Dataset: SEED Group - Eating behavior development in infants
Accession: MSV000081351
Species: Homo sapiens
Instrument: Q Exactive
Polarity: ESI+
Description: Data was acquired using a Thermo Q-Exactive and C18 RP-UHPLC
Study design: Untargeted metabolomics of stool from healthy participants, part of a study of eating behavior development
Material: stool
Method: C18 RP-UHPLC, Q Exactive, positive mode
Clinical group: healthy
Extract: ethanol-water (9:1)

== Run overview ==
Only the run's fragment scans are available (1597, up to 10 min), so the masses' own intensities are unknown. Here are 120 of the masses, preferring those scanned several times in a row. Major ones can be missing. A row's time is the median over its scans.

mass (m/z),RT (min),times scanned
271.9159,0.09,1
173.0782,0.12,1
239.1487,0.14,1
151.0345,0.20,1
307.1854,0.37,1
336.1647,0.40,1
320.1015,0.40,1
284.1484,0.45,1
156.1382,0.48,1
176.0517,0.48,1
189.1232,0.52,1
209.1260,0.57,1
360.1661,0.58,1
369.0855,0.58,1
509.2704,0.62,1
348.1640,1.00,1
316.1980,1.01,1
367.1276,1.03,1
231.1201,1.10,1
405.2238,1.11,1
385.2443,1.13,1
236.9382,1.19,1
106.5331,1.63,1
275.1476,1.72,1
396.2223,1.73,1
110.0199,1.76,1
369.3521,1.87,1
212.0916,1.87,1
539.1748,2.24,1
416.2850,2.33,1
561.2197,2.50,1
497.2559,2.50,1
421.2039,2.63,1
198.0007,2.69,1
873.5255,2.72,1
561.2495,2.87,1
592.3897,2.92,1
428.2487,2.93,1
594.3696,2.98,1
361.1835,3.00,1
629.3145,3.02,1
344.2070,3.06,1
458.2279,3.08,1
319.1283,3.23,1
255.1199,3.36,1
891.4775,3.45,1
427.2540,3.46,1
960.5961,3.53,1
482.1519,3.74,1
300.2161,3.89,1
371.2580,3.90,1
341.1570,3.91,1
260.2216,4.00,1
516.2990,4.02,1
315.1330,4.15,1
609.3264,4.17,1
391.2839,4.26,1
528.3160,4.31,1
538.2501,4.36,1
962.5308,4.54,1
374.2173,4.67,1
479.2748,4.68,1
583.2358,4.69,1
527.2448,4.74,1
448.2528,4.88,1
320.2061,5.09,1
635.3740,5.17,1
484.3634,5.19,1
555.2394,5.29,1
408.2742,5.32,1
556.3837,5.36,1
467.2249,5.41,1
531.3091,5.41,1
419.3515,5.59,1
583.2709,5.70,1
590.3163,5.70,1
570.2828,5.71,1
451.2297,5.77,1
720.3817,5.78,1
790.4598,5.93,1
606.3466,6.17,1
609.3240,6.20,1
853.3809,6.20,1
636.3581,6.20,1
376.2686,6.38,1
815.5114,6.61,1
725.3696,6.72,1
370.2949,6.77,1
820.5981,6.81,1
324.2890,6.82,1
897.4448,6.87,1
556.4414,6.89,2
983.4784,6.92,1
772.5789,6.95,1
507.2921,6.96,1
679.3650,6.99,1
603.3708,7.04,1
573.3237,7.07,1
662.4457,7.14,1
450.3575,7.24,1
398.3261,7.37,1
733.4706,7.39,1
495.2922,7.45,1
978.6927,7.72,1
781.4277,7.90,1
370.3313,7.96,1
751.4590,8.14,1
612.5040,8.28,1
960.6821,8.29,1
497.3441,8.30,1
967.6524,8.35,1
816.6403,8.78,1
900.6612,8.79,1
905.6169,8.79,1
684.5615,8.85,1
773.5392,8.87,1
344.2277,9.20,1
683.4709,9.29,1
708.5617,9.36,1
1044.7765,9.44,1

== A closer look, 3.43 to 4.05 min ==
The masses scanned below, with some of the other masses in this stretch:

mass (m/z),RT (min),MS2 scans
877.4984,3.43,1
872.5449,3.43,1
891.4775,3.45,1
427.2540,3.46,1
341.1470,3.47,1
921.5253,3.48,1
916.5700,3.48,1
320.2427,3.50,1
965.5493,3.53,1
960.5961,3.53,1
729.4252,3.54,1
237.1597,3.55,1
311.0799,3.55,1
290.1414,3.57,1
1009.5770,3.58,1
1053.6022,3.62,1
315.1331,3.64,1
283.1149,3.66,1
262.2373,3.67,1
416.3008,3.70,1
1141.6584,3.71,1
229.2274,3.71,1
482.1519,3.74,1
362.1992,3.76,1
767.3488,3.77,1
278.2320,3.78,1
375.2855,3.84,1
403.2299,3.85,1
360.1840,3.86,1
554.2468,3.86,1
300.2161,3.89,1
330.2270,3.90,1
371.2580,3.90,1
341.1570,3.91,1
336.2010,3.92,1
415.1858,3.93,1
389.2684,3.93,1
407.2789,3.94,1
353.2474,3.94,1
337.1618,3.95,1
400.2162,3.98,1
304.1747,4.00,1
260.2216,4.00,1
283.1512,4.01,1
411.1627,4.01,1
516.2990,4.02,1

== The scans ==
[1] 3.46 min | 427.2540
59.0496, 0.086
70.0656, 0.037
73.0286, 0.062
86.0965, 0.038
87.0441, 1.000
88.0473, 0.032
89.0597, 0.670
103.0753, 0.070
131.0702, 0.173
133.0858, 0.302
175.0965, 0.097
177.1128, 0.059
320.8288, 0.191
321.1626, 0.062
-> Ion C19H39O10+, likely [M+H]+ of C19H38O10; structure open. Estimated probability 0.84.
Chance of each structure for C19H38O10 [M+H]+:
- COCCOCCOCCOCCOCCOCCOCCOCCC(=O)OC, p=30%
- CCOC(=O)CCOCCOCCOCCOCCOCCOCCOCCO, p=3%
- other, p=67%
Assigned peaks:
- 177.1128: C8H17O4+
- 175.0965: C8H15O4+
- 131.0702: C6H11O3+
- 103.0753: C5H11O2+
- 89.0597: C4H9O2+
- 87.0441: C4H7O2+
- 73.0286: C3H5O2+
- 59.0496: C3H7O+

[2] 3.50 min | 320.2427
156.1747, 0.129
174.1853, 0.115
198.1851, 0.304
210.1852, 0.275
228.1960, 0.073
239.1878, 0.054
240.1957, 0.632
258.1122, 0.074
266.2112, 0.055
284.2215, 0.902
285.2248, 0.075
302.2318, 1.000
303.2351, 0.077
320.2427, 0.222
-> Ion C16H34NO5+, likely [M+H]+ of C16H33NO5; structure open. Estimated probability 0.99.
Assigned peaks:
- 320.2427: precursor
- 302.2318: C16H32NO4+
- 284.2215: C16H30NO3+
- 266.2112: C16H28NO2+
- 240.1957: C14H26NO2+
- 228.1960: C13H26NO2+
- 210.1852: C13H24NO+
- 198.1851: C12H24NO+
- 174.1853: C10H24NO+
- 156.1747: C10H22N+

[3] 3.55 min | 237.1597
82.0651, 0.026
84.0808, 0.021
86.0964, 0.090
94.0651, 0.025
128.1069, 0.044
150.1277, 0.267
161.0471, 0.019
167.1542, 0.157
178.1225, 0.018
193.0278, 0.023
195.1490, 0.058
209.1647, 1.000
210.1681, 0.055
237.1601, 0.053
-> Ion C13H21N2O2+, likely [M+H]+ of C13H20N2O2; structure open. Estimated probability 0.72.
Chance of each structure for C13H20N2O2 [M+H]+:
- CC(=O)NCCCCCn1c(C)ccc1C=O (in silico), p=16%
- other, p=84%
Assigned peaks:
- 237.1601: precursor
- 209.1647: C12H21N2O+
- 195.1490: C11H19N2O+
- 167.1542: C10H19N2+
- 150.1277: C10H16N+
- 128.1069: C7H14NO+
- 86.0964: C5H12N+

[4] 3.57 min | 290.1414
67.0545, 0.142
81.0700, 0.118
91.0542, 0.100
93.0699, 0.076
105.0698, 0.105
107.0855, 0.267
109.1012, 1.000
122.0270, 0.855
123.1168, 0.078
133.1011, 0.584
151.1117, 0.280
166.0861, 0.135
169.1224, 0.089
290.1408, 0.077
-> Ion C13H24NO4S+, likely [M+H]+ of C13H23NO4S; structure open. Estimated probability 0.95. Class: Carboxylic acids and derivatives.
Assigned peaks:
- 290.1408: precursor
- 169.1224: C10H17O2+
- 166.0861: C9H12NO2+
- 151.1117: C10H15O+
- 123.1168: C9H15+
- 122.0270: C3H8NO2S+
- 109.1012: C8H13+
- 107.0855: C8H11+
- 105.0698: C8H9+
- 93.0699: C7H9+
- 91.0542: C7H7+
- 81.0700: C6H9+
- 67.0545: C5H7+

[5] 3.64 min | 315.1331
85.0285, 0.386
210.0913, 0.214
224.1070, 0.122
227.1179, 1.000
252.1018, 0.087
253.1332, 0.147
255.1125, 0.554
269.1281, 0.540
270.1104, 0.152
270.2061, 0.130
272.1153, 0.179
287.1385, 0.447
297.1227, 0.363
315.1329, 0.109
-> Ion C17H19N2O4+, likely [M+H]+ of C17H18N2O4; structure open. Estimated probability 0.95. Class: Tetrapyrroles and derivatives.
Chance of each structure for C17H18N2O4 [M+H]+:
- C=CC1=C(C)C(=O)NC1=Cc1[nH]c(C=O)c(CCC(=O)O)c1C, p=18%
- C=CC1=C(C)C(=Cc2[nH]c(C=O)c(CCC(=O)O)c2C)NC1=O, p=9%
- other, p=73%
Assigned peaks:
- 315.1329: precursor
- 297.1227: C17H17N2O3+
- 287.1385: C16H19N2O3+
- 272.1153: C15H16N2O3+•
- 269.1281: C16H17N2O2+
- 255.1125: C15H15N2O2+
- 253.1332: C16H17N2O+
- 252.1018: C16H14NO2+
- 227.1179: C14H15N2O+
- 224.1070: C15H14NO+
- 210.0913: C14H12NO+
- 85.0285: C4H5O2+

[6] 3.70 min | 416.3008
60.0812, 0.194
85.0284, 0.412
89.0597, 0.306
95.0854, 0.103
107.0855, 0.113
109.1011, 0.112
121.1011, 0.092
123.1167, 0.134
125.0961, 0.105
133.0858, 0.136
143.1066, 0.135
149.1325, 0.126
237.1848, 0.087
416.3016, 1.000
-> [M+H]+ of CAR 15:1;O2, C22H41NO6 (rule-based lipid annotation).
Assigned peaks:
- 416.3016: precursor
- 237.1848: C15H25O2+
- 149.1325: C11H17+
- 143.1066: C8H15O2+
- 125.0961: C8H13O+
- 123.1167: C9H15+
- 121.1011: C9H13+
- 109.1011: C8H13+
- 107.0855: C8H11+
- 95.0854: C7H11+
- 85.0284: C4H5O2+
- 60.0812: C3H10N+

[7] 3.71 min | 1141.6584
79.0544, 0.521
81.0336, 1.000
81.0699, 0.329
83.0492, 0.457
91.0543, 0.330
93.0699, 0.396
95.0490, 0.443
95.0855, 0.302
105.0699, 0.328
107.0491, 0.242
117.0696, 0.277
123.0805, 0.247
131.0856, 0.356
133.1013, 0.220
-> Tentatively C=C(C)C(=O)OCCOCCOCCOCCOCCOCCOCCOCCOCCOCCOCCO (C26H50O13, [2M+H]+). Another ion of the same compound would help confirm this. Estimated probability 0.59.
Assigned peaks:
- 131.0856: C10H11+
- 123.0805: C8H11O+
- 117.0696: C9H9+
- 107.0491: C7H7O+
- 105.0699: C8H9+
- 95.0855: C7H11+
- 95.0490: C6H7O+
- 93.0699: C7H9+
- 91.0543: C7H7+
- 83.0492: C5H7O+
- 81.0699: C6H9+
- 81.0336: C5H5O+
- 79.0544: C6H7+

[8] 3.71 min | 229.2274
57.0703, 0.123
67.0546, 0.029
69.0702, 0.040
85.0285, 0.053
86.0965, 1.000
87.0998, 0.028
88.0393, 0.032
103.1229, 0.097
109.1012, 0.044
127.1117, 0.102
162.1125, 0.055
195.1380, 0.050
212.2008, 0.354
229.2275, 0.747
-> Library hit: CCCCCCCC(=O)NCCCCCN; C13H28N2O; [M+H]+.
Assigned peaks:
- 229.2275: precursor
- 212.2008: C13H26NO+
- 127.1117: C8H15O+ (*C(=O)CCCCCCC)
- 109.1012: C8H13+
- 103.1229: C5H15N2+ (*NCCCCCN)
- 86.0965: C5H12N+ (*CCCCCN)
- 69.0702: C5H9+
- 67.0546: C5H7+
- 57.0703: C4H9+ (*CCCC)

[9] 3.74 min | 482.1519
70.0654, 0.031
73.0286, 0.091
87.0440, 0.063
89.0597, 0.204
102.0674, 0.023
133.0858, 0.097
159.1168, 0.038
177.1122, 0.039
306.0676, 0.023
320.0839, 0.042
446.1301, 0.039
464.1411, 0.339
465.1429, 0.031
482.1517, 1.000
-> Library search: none. No confident formula. Mass differences fit H2O to 464.1411, 2 H2O to 446.1301. Fragments with one fitting formula: 159.1168 C12H15+, 89.0597 C4H9O2+, 87.0440 C4H7O2+, 73.0286 C3H5O2+, 70.0654 C4H8N+. Possible markers: 89.0597 (polyethylene glycol unit).

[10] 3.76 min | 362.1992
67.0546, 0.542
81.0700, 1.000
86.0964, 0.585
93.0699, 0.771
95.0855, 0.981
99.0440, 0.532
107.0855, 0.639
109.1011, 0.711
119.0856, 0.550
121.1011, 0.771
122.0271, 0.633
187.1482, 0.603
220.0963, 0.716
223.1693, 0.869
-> Best ion formula, uncertain: C17H32NO5S+. Estimated probability 0.57.
Assigned peaks:
- 223.1693: C14H23O2+
- 187.1482: C14H19+
- 122.0271: C3H8NO2S+
- 121.1011: C9H13+
- 119.0856: C9H11+
- 109.1011: C8H13+
- 107.0855: C8H11+
- 99.0440: C5H7O2+
- 95.0855: C7H11+
- 93.0699: C7H9+
- 86.0964: C5H12N+
- 81.0700: C6H9+
- 67.0546: C5H7+

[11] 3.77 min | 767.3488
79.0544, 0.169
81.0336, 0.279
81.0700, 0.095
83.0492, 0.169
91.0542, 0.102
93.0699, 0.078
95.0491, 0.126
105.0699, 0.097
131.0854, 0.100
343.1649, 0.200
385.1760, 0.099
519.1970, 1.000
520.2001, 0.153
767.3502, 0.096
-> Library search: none. No confident formula. Fragments with one fitting formula: 131.0854 C10H11+, 105.0699 C8H9+, 95.0491 C6H7O+, 93.0699 C7H9+, 91.0542 C7H7+, 83.0492 C5H7O+, 81.0700 C6H9+, 81.0336 C5H5O+, 79.0544 C6H7+.

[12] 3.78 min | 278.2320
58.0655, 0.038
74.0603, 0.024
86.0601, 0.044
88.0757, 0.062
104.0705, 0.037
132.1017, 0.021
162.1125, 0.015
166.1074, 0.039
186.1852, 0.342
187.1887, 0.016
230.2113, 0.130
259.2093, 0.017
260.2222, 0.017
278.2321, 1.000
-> Ion formula C14H32NO4+; adduct and structure open. Estimated probability 0.97. Class: Organonitrogen compounds.
Assigned peaks:
- 278.2321: precursor
- 260.2222: C14H30NO3+
- 230.2113: C13H28NO2+
- 186.1852: C11H24NO+
- 166.1074: C6H16NO4+
- 162.1125: C7H16NO3+
- 132.1017: C6H14NO2+
- 104.0705: C4H10NO2+
- 88.0757: C4H10NO+
- 86.0601: C4H8NO+
- 74.0603: C3H8NO+
- 58.0655: C3H8N+

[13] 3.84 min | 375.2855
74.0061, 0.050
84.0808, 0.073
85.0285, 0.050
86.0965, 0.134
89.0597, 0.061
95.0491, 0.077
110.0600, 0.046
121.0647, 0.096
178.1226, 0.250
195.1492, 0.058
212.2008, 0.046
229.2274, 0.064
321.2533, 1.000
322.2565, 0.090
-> Level 4: C19H38N2O5 | [M+H]+.
Assigned peaks:
- 321.2533: C19H33N2O2+
- 229.2274: C13H29N2O+
- 212.2008: C13H26NO+
- 195.1492: C11H19N2O+
- 178.1226: C11H16NO+
- 121.0647: C8H9O+
- 110.0600: C6H8NO+
- 95.0491: C6H7O+
- 86.0965: C5H12N+
- 85.0285: C4H5O2+
- 84.0808: C5H10N+

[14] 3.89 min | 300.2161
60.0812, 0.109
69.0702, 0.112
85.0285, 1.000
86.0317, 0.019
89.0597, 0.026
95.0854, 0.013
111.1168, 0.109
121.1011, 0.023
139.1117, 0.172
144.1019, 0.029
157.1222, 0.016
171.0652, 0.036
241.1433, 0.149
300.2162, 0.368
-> Level 3: CAR 9:1 | C16H29NO4 | [M+H]+.
Assigned peaks:
- 300.2162: precursor
- 241.1433: C13H21O4+
- 139.1117: C9H15O+
- 111.1168: C8H15+
- 85.0285: C4H5O2+
- 69.0702: C5H9+
- 60.0812: C3H10N+

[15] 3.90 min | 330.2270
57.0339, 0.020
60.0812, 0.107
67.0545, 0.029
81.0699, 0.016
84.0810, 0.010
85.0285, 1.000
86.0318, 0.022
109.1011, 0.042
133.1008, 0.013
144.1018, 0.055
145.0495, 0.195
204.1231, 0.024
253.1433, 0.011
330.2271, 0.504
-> acylcarnitine; CAR 10:1;O; C17H31NO5; [M+H]+.
Assigned peaks:
- 330.2271: precursor
- 145.0495: C6H9O4+
- 144.1018: C7H14NO2+
- 109.1011: C8H13+
- 85.0285: C4H5O2+
- 60.0812: C3H10N+

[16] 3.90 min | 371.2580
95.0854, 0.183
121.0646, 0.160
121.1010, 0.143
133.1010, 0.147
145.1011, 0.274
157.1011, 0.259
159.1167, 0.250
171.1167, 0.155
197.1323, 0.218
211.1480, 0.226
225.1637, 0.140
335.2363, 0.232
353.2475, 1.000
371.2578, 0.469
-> Ion formula C24H35O3+; adduct and structure open. Estimated probability 1.00. Class: Steroids and steroid derivatives.
Assigned peaks:
- 371.2578: precursor
- 353.2475: C24H33O2+
- 335.2363: C24H31O+
- 225.1637: C17H21+
- 211.1480: C16H19+
- 197.1323: C15H17+
- 171.1167: C13H15+
- 159.1167: C12H15+
- 157.1011: C12H13+
- 145.1011: C11H13+
- 121.1010: C9H13+
- 121.0646: C8H9O+
- 95.0854: C7H11+

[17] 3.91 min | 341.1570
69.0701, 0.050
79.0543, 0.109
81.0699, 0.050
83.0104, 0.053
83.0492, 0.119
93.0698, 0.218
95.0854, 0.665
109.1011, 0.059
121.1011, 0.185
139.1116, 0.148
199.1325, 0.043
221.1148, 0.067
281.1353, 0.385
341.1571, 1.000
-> Ion C15H26NaO7+, likely [M+Na]+ of C15H26O7; structure open. Estimated probability 0.99.
Assigned peaks:
- 341.1571: precursor
- 281.1353: C13H22NaO5+
- 221.1148: C11H18NaO3+
- 199.1325: C11H19O3+
- 139.1116: C9H15O+
- 121.1011: C9H13+
- 109.1011: C8H13+
- 95.0854: C7H11+
- 93.0698: C7H9+
- 83.0492: C5H7O+
- 83.0104: C2H4NaO2+
- 81.0699: C6H9+
- 79.0543: C6H7+
- 69.0701: C5H9+

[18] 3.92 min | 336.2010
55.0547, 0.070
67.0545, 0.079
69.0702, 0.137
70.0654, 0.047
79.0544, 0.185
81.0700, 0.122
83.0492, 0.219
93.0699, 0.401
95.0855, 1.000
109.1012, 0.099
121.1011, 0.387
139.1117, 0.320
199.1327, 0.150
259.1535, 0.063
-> Comes out with scan 17, and together they fit one molecule, C15H26O7, as [M+Na]+ there and [M+NH4]+ here. So this ion is probably C15H30NO7+.
Assigned peaks:
- 259.1535: C13H23O5+
- 199.1327: C11H19O3+
- 139.1117: C9H15O+
- 121.1011: C9H13+
- 109.1012: C8H13+
- 95.0855: C7H11+
- 93.0699: C7H9+
- 83.0492: C5H7O+
- 81.0700: C6H9+
- 79.0544: C6H7+
- 69.0702: C5H9+
- 67.0545: C5H7+
- 55.0547: C4H7+

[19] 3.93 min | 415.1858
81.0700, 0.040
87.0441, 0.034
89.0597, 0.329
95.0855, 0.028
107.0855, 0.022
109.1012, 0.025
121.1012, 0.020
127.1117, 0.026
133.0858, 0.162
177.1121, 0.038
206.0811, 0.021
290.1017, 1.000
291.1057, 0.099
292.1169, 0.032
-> Best ion formula, uncertain: C22H27N2O6+. Estimated probability 0.50.
Assigned peaks:
- 290.1017: C15H16NO5+

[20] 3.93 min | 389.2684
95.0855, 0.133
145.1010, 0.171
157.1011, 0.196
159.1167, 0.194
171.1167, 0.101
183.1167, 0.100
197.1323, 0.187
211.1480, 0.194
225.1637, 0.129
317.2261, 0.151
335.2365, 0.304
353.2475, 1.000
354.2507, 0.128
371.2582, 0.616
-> 3alpha,6beta,7beta,12alpha-Tetrahydroxy-5beta-cholan-24-oic Acid, C24H40O6, [M+H-2H2O]+, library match (level 2). SMILES CC(CCC(=O)O)C1CCC2C3C(O)C(O)C4CC(O)CCC4(C)C3CC(O)C12C The isomer 1beta-Hydroxycholic acid (CC(CCC(=O)O)C1CCC2C3C(O)CC4CC(O)CC(O)C4(C)C3CC(O)C12C) fits about as well. (Steroids and steroid derivatives).
Assigned peaks:
- 371.2582: C24H35O3+
- 353.2475: C24H33O2+
- 335.2365: C24H31O+
- 317.2261: C24H29+
- 225.1637: C17H21+
- 211.1480: C16H19+
- 197.1323: C15H17+
- 183.1167: C14H15+
- 171.1167: C13H15+
- 159.1167: C12H15+
- 157.1011: C12H13+
- 145.1010: C11H13+
- 95.0855: C7H11+

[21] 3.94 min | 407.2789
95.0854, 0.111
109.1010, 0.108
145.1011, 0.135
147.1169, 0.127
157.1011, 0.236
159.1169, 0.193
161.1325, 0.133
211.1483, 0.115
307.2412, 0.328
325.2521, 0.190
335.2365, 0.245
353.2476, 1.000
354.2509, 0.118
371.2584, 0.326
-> Comes out with scan 20, and the two masses fit one molecule, C24H40O6, as [M+H-2H2O]+ there and [M+H-H2O]+ here. Going by this scan only: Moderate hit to 3-alpha-7-beta-12-keto, CC(CCC(=O)O)C1CCC2C3C(O)CC4CC(O)CCC4(C)C3CC(=O)C12C; C24H38O5 as [M+H]+. The formula is firmer than the structure. Compound class: Steroids and steroid derivatives.
Assigned peaks:
- 371.2584: C24H35O3+
- 353.2476: C24H33O2+
- 335.2365: C24H31O+
- 325.2521: C23H33O+
- 307.2412: C23H31+
- 211.1483: C16H19+
- 161.1325: C12H17+
- 159.1169: C12H15+
- 157.1011: C12H13+
- 147.1169: C11H15+
- 145.1011: C11H13+
- 109.1010: C8H13+
- 95.0854: C7H11+

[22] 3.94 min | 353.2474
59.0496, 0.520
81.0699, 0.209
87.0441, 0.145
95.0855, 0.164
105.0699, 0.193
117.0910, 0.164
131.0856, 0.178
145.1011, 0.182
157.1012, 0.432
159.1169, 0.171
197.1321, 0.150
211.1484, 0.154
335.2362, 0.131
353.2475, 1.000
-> Ion formula C24H33O2+; adduct and structure open. Estimated probability 0.99. Class: Steroids and steroid derivatives. Possibly formed in the source.
Assigned peaks:
- 353.2475: precursor
- 335.2362: C24H31O+
- 211.1484: C16H19+
- 197.1321: C15H17+
- 159.1169: C12H15+
- 157.1012: C12H13+
- 145.1011: C11H13+
- 131.0856: C10H11+
- 117.0910: C6H13O2+
- 105.0699: C8H9+
- 95.0855: C7H11+
- 87.0441: C4H7O2+
- 81.0699: C6H9+
- 59.0496: C3H7O+

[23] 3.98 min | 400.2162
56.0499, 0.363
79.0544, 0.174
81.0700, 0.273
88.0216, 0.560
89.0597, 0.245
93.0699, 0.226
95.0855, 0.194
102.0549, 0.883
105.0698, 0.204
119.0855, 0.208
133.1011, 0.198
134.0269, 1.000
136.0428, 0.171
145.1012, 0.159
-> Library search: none. Ranked ion formulas (unconfirmed): C20H34NO5S+, score 0.34. Fragments with one fitting formula: 145.1012 C11H13+, 119.0855 C9H11+, 105.0698 C8H9+, 102.0549 C4H8NO2+, 95.0855 C7H11+, 93.0699 C7H9+, 89.0597 C4H9O2+, 81.0700 C6H9+, 79.0544 C6H7+, 56.0499 C3H6N+. Possible markers: 89.0597 (polyethylene glycol unit).

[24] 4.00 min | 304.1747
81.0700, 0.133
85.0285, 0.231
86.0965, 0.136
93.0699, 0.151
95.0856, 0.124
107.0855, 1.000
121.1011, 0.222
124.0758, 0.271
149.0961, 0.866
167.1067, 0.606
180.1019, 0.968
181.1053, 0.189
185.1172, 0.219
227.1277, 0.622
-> Ion formula C14H26NO6+; adduct and structure open. Estimated probability 0.98.
Assigned peaks:
- 227.1277: C12H19O4+
- 185.1172: C10H17O3+
- 167.1067: C10H15O2+
- 149.0961: C10H13O+
- 121.1011: C9H13+
- 107.0855: C8H11+
- 95.0856: C7H11+
- 93.0699: C7H9+
- 85.0285: C4H5O2+
- 81.0700: C6H9+

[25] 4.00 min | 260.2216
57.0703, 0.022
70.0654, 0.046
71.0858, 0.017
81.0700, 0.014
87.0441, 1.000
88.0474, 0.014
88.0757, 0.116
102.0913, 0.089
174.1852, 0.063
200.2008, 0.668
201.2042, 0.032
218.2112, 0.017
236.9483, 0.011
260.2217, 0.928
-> Ion C14H30NO3+, likely [M+H]+ of C14H29NO3; structure open. Estimated probability 0.90.
Chance of each structure for C14H29NO3 [M+H]+:
- CCCCCCCCN(CCO)CCOC(C)=O (in silico), p=15%
- other, p=85%
Assigned peaks:
- 260.2217: precursor
- 200.2008: C12H26NO+
- 174.1852: C10H24NO+
- 102.0913: C5H12NO+
- 88.0757: C4H10NO+
- 87.0441: C4H7O2+
- 70.0654: C4H8N+

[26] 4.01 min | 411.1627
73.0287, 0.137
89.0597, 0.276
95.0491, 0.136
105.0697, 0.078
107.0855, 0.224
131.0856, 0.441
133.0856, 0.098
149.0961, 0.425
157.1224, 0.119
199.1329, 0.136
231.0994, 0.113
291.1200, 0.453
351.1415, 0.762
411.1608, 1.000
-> Ion C18H28NaO9+, likely [M+Na]+ of C18H28O9; structure open. Estimated probability 0.95.
Chance of each structure for C18H28O9 [M+Na]+:
- CC(=O)OCC(OC(C)=O)C1(C)CCC(C(C)(COC(C)=O)OC(C)=O)O1, p=9%
- CC(=O)OCC(C)C(OC(C)=O)C1OC(OC(C)=O)CC(OC(C)=O)C1C, p=3%
- other, p=88%
Assigned peaks:
- 411.1608: precursor
- 351.1415: C16H24NaO7+
- 291.1200: C14H20NaO5+
- 231.0994: C12H16NaO3+
- 199.1329: C11H19O3+
- 157.1224: C9H17O2+
- 149.0961: C10H13O+
- 131.0856: C10H11+
- 107.0855: C8H11+
- 105.0697: C8H9+
- 95.0491: C6H7O+
- 89.0597: C4H9O2+
- 73.0287: C3H5O2+

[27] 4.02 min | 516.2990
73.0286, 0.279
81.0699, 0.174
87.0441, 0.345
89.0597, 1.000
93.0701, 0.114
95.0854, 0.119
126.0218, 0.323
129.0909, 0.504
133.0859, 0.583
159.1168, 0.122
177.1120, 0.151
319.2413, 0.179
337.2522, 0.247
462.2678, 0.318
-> Ion C26H46NO7S+, likely [M+H]+ of C26H45NO7S; structure open. Estimated probability 0.92. Class: Steroids and steroid derivatives.
Chance of each structure for C26H45NO7S [M+H]+:
- CC(CCC(=O)NCCS(=O)(=O)O)C1CCC2C3(O)CCC4CC(O)CCC4(C)C3CC(O)C12C, p=18%
- Taurocholic acid, CC(CCC(=O)NCCS(=O)(=O)O)C1CCC2C3C(O)CC4CC(O)CCC4(C)C3CC(O)C12C, p=7%
- taurohyocholic acid, CC(CCC(=O)NCCS(=O)(=O)O)C1CCC2C3C(O)C(O)C4CC(O)CCC4(C)C3CCC12C, p=4%
- other, p=71%
Assigned peaks:
- 462.2678: C26H40NO4S+
- 337.2522: C24H33O+
- 319.2413: C24H31+
- 159.1168: C12H15+
- 129.0909: C7H13O2+
- 126.0218: C2H8NO3S+
- 95.0854: C7H11+
- 93.0701: C7H9+
- 87.0441: C4H7O2+
- 81.0699: C6H9+
- 73.0286: C3H5O2+

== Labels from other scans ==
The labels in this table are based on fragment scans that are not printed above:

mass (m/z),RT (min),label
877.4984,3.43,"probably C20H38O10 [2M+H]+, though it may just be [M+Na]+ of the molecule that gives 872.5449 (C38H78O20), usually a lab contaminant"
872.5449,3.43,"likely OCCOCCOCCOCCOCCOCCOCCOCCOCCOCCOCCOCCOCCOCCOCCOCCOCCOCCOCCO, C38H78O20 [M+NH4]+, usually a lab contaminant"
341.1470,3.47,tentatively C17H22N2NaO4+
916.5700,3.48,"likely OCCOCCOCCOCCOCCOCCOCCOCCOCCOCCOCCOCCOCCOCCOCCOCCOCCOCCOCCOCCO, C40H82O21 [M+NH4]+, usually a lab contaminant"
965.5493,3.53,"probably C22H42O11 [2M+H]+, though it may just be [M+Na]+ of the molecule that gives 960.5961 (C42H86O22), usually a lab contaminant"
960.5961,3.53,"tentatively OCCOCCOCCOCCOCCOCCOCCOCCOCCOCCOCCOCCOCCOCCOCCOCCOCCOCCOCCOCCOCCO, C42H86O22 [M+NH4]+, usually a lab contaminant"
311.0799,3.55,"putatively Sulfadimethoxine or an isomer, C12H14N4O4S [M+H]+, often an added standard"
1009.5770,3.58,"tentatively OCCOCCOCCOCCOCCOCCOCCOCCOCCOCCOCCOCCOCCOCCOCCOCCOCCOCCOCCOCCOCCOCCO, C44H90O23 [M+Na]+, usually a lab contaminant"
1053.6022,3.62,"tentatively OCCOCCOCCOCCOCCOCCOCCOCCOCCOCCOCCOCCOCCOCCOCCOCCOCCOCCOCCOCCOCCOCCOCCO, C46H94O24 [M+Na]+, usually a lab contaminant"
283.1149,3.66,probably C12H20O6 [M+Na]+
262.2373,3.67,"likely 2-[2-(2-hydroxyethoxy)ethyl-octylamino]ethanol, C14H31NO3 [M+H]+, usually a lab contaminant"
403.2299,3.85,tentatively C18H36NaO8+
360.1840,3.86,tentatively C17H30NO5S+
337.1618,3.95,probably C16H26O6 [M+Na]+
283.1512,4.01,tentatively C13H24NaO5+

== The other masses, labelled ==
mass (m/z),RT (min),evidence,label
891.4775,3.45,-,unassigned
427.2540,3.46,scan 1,probably C19H38O10 [M+H]+
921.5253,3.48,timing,"probably [M+Na]+ of the molecule that gives 916.5700 (C40H82O21), usually a lab contaminant"
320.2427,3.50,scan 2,probably C16H33NO5 [M+H]+
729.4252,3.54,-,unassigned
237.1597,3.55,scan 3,probably C13H20N2O2 [M+H]+
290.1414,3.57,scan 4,probably C13H23NO4S [M+H]+
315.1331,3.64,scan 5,probably C17H18N2O4 [M+H]+
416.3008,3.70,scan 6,"CAR 15:1;O2, C22H41NO6 [M+H]+"
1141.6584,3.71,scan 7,"tentatively C=C(C)C(=O)OCCOCCOCCOCCOCCOCCOCCOCCOCCOCCOCCO, C26H50O13 [2M+H]+, usually a lab contaminant"
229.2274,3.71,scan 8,"putatively CCCCCCCC(=O)NCCCCCN, C13H28N2O [M+H]+"
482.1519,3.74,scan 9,unassigned
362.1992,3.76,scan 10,tentatively C17H32NO5S+
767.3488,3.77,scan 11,unassigned
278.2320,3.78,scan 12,C14H32NO4+
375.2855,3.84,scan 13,probably C19H38N2O5 [M+H]+
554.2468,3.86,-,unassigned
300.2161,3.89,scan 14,"CAR 9:1, C16H29NO4 [M+H]+"
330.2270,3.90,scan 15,"CAR 10:1;O, C17H31NO5 [M+H]+"
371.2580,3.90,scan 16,C24H35O3+
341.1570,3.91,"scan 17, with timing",probably [M+Na]+ of the molecule that gives 336.2010 (C15H26O7)
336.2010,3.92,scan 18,probably C15H26O7 [M+NH4]+
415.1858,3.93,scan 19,tentatively C22H27N2O6+
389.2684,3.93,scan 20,"putatively 3alpha,6beta,7beta,12alpha-Tetrahydroxy-5beta-cholan-24-oic Acid or an isomer, C24H40O6 [M+H-2H2O]+"
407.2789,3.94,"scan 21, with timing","tentatively 3-alpha-7-beta-12-keto or an isomer, C24H38O5 [M+H]+, though it may just be [M+H-H2O]+ of the molecule that gives 389.2684 (C24H40O6)"
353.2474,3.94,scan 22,C24H33O2+
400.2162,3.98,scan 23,unassigned
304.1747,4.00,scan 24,C14H26NO6+
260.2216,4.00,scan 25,probably C14H29NO3 [M+H]+
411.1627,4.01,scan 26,probably C18H28O9 [M+Na]+
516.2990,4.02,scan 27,probably C26H45NO7S [M+H]+

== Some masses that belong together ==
- At 3.48 min, 2 masses probably come from one molecule, likely OCCOCCOCCOCCOCCOCCOCCOCCOCCOCCOCCOCCOCCOCCOCCOCCOCCOCCOCCOCCO (C40H82O21), usually a lab contaminant: 916.5700 [M+NH4]+ and 921.5253 [M+Na]+.
- At 3.92 min, 2 masses probably come from one molecule, C15H26O7: 336.2010 [M+NH4]+ and 341.1570 [M+Na]+.